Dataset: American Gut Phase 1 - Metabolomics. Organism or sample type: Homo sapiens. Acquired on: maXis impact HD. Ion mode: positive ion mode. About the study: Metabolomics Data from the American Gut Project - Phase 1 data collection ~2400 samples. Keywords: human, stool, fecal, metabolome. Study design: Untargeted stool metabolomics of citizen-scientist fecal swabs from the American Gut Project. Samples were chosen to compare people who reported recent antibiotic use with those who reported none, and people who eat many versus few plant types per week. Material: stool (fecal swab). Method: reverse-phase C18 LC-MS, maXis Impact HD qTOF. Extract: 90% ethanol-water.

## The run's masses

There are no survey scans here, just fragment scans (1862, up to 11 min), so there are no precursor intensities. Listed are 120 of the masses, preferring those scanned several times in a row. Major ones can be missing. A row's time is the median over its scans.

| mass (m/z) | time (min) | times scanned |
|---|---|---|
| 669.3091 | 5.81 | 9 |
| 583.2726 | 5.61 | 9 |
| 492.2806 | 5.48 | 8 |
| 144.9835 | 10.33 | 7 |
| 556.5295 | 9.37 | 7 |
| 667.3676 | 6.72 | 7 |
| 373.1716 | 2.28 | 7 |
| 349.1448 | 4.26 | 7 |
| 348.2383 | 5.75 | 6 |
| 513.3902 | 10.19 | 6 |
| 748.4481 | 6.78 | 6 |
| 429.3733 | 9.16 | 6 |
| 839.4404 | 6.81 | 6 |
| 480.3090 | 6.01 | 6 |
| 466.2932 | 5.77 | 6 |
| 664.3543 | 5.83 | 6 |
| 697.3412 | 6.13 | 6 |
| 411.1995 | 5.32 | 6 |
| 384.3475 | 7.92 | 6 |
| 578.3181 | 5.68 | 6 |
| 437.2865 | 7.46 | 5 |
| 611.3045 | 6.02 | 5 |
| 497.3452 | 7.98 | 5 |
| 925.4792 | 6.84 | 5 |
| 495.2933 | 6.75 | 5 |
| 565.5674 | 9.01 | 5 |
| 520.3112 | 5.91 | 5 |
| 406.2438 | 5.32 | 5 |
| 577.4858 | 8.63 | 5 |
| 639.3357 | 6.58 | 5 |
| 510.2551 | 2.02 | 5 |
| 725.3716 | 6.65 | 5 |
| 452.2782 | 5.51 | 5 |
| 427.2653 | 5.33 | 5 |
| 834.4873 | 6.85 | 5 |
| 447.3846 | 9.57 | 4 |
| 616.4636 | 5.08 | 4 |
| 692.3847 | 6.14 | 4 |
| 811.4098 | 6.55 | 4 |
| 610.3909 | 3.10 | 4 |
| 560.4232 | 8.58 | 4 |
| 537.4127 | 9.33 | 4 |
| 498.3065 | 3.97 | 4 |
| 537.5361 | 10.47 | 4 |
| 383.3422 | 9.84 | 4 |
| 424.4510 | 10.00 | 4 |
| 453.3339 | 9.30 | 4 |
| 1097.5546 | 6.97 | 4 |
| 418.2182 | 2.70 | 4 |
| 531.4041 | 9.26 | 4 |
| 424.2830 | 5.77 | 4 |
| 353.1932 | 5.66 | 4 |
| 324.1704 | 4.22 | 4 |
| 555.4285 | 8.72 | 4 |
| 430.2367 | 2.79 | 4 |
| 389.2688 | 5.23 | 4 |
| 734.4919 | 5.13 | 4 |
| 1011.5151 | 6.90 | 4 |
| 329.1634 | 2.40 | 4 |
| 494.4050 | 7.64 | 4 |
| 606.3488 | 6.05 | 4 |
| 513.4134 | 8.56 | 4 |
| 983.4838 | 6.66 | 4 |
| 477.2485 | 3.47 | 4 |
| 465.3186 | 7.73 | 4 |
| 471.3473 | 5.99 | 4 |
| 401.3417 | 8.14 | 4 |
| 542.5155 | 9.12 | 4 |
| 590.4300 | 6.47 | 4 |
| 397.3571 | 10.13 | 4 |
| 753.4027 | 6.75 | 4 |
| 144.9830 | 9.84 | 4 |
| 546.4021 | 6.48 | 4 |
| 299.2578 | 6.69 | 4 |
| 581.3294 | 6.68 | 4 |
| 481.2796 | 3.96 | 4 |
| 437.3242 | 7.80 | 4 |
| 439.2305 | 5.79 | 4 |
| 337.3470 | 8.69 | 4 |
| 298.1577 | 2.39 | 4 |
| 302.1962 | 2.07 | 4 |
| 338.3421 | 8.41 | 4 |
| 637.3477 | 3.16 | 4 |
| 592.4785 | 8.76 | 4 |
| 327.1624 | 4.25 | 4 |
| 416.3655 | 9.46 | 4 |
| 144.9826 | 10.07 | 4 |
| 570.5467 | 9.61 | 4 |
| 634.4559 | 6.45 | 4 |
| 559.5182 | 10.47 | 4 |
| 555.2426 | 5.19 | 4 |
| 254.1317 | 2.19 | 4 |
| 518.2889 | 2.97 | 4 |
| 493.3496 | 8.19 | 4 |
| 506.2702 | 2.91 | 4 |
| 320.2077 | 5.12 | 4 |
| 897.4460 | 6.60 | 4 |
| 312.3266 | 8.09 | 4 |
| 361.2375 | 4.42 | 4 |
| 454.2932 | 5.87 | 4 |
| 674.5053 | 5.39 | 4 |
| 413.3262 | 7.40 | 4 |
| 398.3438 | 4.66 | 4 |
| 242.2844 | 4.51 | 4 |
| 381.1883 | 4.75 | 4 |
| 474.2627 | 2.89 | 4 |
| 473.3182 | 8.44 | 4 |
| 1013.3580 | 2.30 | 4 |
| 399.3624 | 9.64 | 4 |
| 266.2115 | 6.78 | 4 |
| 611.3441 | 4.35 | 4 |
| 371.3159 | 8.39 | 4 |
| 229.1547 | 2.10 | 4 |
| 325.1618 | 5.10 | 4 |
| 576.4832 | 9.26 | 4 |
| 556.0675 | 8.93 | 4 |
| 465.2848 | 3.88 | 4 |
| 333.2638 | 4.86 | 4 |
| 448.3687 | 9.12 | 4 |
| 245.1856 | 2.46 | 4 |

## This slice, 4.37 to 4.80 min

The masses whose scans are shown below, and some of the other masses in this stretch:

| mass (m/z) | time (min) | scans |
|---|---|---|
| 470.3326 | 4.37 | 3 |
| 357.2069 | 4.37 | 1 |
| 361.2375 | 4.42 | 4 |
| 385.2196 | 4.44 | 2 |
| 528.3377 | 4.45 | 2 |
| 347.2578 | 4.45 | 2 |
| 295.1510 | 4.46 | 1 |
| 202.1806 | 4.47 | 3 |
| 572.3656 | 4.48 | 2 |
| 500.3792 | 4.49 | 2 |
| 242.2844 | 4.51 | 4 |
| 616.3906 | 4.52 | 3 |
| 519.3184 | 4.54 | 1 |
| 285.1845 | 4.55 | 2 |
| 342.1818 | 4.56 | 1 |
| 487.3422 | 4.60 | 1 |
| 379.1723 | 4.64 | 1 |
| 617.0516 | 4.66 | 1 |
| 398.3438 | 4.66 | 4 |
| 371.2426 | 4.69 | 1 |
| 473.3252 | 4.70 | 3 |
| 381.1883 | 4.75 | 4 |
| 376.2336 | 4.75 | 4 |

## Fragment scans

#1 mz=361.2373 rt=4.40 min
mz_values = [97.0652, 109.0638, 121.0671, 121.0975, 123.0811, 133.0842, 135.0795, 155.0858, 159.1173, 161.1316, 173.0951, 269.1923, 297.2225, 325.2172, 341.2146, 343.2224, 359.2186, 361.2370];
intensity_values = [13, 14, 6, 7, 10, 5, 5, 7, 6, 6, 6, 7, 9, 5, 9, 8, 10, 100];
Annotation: Ion C22H33O4+, likely [M+H]+ of C22H32O4; structure open.

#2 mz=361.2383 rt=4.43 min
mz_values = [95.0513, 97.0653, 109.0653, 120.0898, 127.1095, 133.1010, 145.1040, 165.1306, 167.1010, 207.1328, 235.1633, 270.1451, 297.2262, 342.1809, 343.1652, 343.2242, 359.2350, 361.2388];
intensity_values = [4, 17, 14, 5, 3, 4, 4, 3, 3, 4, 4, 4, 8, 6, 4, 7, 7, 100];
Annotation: The ion is C22H33O4+.

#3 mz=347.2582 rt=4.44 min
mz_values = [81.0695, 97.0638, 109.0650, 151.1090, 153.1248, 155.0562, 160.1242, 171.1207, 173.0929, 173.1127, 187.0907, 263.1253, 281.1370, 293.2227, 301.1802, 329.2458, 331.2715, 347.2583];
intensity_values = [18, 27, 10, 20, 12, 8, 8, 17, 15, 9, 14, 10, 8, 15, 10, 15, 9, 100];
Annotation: The ion is C22H35O3+.

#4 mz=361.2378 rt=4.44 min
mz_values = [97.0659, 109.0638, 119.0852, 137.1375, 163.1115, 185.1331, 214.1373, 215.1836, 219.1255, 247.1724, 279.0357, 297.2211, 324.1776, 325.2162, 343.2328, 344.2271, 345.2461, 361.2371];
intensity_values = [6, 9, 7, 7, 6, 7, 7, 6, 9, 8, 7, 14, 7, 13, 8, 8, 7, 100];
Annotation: The ion is C22H33O4+.

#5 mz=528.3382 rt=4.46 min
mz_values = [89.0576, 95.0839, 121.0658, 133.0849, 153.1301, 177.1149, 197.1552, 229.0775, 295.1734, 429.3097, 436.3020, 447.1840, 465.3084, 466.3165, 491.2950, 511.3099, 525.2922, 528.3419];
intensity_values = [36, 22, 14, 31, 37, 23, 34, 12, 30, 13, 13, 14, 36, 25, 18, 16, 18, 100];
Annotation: Losses from the precursor: NH3 to 511.3099.

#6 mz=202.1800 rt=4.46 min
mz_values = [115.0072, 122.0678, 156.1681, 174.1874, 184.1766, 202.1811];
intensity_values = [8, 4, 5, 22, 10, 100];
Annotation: The ion is C11H24NO2+.

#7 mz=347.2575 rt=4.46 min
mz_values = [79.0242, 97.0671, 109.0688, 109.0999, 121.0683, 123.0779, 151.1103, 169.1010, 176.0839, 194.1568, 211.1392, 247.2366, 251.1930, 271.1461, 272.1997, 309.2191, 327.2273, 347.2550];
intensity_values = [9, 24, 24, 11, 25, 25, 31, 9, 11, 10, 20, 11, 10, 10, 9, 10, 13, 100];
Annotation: Ion formula probably C22H35O3+.

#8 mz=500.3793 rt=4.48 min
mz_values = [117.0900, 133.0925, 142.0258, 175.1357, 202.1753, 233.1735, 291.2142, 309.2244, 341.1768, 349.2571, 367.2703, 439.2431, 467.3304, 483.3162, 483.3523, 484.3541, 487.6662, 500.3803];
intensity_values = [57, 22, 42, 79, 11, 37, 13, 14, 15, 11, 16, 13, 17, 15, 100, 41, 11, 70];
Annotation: Ion formula probably C24H54NO9+.
Assigned peaks:
500.3803: C24H54NO9+ precursor
483.3523: C24H51O9+ (NH3 lost)
233.1735: C12H25O4+
175.1357: C12H17N+•
142.0258: C6H6O4+•
117.0900: C6H13O2+

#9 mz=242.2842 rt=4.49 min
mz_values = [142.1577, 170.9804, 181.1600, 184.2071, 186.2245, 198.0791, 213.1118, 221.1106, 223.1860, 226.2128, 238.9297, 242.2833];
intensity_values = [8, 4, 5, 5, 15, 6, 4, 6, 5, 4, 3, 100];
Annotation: The ion is C16H36N+.

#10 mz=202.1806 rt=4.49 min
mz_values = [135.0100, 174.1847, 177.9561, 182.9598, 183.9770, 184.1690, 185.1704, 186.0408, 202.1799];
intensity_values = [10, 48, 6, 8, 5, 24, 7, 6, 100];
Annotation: Ion C11H24NO2+, likely [M+H]+ of C11H23NO2; structure open.
Assigned peaks:
202.1799: C11H24NO2+ precursor
184.1690: C11H22NO+ (H2O lost)
174.1847: C10H24NO+ (CO lost)
Chance of each structure for C11H23NO2 [M+H]+:
11-aminoundecanoicacid, NCCCCCCCCCCC(=O)O, p=21%
none of these, p=79%

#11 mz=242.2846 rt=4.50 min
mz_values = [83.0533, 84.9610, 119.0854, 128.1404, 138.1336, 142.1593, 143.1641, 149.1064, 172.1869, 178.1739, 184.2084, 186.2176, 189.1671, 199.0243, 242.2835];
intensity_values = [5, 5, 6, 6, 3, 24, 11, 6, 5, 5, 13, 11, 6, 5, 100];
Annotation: The ion is C16H36N+.

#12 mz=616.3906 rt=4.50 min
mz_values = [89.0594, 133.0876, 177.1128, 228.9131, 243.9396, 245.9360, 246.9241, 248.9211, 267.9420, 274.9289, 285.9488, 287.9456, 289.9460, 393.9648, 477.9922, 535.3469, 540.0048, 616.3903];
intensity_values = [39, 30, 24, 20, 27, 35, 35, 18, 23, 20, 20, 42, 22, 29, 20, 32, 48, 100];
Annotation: Ion formula probably C28H58NO13+. This spectrum alone may not be enough to confirm it. Much of the strong signal is not assigned to this ion.

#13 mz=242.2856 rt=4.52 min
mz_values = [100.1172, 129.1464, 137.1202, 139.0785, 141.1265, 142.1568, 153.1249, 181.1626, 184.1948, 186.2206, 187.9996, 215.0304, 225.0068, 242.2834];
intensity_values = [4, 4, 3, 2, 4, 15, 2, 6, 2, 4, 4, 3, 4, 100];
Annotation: Ion formula probably C16H36N+.

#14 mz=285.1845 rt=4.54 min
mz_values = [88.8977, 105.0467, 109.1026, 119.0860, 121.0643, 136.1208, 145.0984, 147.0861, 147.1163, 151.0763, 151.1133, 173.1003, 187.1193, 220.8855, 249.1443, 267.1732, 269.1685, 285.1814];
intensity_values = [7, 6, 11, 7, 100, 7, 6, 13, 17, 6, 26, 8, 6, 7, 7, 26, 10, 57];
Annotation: Losses from the precursor: H2O to 267.1732. Candidate ion formulas, none certain: C19H25O2+, score 0.88. If right, neutral C19H24O2, [M+H]+. If C19H25O2+: assigned ions: 267.1732 C19H23O+, 147.1163 C11H15+, 121.0643 C8H9O+, 119.0860 C9H11+.

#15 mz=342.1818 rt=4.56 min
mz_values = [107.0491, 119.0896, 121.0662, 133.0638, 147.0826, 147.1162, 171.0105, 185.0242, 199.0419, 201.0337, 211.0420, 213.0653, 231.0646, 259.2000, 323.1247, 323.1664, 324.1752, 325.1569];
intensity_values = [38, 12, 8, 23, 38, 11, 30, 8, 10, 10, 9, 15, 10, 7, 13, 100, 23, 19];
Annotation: Ion formula probably C19H24N3O3+. Much of the strong signal is not assigned to this ion.

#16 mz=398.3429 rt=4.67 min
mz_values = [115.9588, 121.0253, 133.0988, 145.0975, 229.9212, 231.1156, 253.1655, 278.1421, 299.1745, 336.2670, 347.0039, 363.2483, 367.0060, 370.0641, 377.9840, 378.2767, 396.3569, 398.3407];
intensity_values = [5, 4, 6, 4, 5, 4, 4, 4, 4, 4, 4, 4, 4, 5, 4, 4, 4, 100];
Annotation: Ion formula probably C27H44NO+. This scan alone may not settle the call.

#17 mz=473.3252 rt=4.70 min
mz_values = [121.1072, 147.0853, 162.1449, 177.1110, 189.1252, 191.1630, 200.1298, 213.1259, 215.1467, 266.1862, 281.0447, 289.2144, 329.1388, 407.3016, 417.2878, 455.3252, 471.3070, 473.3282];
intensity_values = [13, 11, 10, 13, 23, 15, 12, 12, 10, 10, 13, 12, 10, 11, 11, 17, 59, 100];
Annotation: Ion formula probably C29H45O5+. This scan alone may not settle the call.

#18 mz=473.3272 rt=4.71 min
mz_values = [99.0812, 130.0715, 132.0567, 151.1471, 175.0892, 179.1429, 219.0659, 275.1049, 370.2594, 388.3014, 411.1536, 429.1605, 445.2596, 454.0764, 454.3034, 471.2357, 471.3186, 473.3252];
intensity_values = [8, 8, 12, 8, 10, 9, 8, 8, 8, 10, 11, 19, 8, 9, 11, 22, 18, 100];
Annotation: Ion formula probably C29H45O5+. This scan alone may not settle the call.

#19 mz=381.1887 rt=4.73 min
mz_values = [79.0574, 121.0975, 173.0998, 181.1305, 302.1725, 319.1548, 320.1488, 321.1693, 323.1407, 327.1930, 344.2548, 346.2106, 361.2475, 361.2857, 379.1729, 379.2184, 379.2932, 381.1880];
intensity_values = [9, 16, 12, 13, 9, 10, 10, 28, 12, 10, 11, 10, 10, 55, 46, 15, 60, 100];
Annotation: Ion formula probably C18H30NaO7+. This scan alone may not settle the call.

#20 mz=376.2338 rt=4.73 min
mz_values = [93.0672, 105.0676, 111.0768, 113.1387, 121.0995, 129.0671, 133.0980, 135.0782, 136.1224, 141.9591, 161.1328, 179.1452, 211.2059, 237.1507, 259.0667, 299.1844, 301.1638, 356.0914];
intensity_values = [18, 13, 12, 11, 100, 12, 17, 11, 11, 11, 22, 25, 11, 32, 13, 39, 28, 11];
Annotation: The ion is C18H34NO7+. This scan alone may not settle the call. Much of the strong signal is not assigned to this ion.

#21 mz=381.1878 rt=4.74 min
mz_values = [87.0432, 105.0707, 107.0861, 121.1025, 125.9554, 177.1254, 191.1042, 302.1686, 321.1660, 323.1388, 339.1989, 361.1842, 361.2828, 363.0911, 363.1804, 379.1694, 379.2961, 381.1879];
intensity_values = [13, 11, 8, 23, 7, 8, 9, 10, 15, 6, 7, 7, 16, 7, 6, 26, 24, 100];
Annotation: Ion formula probably C18H30NaO7+. This scan alone may not settle the call.

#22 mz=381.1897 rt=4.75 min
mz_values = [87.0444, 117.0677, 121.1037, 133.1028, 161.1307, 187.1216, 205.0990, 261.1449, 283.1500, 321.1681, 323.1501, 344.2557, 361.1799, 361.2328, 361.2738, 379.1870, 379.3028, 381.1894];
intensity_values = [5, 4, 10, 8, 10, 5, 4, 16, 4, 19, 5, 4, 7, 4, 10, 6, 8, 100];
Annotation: Ion formula probably C18H30NaO7+. This scan alone may not settle the call.

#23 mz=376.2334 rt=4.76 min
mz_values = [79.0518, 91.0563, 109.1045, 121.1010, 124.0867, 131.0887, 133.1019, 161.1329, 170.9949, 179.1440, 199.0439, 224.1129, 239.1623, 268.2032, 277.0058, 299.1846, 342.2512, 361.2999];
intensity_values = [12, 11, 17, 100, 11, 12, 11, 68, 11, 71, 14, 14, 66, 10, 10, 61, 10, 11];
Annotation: Ion C18H34NO7+, likely [M+NH4]+ of C18H30O7; structure open.
Assigned peaks:
299.1846: C16H27O5+ (C2H7NO2 lost)
239.1623: C14H23O3+
224.1129: C8H18NO6+
161.1329: C12H17+
121.1010: C9H13+
Chance of each structure for C18H30O7 [M+NH4]+:
CC(=O)OCC1OC(CCCCCC(=O)O)C(C)C(C)C1OC(C)=O, p=5%
COC(=O)C1(C)CC(C)C(C)C(C(C)C(COC(C)=O)OC(C)=O)O1, p=5%
COC(=O)C1(OC(C)=O)CC(C)C(C)C(C(C)C(C)COC(C)=O)O1, p=3%
none of these, p=87%

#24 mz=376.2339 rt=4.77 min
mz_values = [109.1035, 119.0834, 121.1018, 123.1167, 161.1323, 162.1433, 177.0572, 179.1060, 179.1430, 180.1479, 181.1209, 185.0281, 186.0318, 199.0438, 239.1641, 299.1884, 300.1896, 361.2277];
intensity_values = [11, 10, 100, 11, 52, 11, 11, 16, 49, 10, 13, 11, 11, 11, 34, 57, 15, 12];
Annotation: Ion C18H34NO7+, likely [M+NH4]+ of C18H30O7; structure open. This scan alone may not settle the call.
Assigned peaks:
239.1641: C14H23O3+
181.1209: C11H17O2+
179.1430: C12H19O+
179.1060: C11H15O2+
161.1323: C12H17+
123.1167: C9H15+
121.1018: C9H13+

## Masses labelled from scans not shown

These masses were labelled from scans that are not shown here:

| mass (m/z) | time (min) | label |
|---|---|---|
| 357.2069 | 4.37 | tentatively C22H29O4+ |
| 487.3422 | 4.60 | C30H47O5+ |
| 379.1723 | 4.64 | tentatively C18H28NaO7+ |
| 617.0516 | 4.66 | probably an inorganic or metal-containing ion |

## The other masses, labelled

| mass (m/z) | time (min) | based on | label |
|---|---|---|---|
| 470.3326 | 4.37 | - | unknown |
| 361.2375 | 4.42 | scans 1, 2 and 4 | probably C22H32O4 [M+H]+ |
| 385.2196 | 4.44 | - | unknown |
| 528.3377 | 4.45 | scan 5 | unknown |
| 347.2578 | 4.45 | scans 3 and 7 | probably C22H35O3+ |
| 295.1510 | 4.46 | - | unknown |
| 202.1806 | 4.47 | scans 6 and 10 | probably C11H23NO2 [M+H]+ |
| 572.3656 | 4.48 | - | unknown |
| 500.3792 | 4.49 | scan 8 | tentatively C24H54NO9+ |
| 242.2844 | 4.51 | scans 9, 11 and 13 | probably C16H36N+ |
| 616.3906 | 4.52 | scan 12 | tentatively C28H58NO13+ (the spectrum may be mixed) |
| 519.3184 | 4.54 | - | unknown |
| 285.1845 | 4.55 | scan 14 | unknown |
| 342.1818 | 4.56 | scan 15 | tentatively C19H24N3O3+ (the spectrum may be mixed) |
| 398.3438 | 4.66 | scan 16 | tentatively C27H44NO+ |
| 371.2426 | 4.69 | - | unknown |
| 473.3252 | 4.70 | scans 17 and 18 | tentatively C29H45O5+ |
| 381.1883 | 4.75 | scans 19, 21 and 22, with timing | probably [M+Na]+ of the molecule that gives 376.2336 (C18H30O7) |
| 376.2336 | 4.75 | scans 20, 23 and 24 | probably C18H30O7 [M+NH4]+ |

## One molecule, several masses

- At 4.75 min, 2 masses probably come from one molecule, C18H30O7: 376.2336 [M+NH4]+ and 381.1883 [M+Na]+.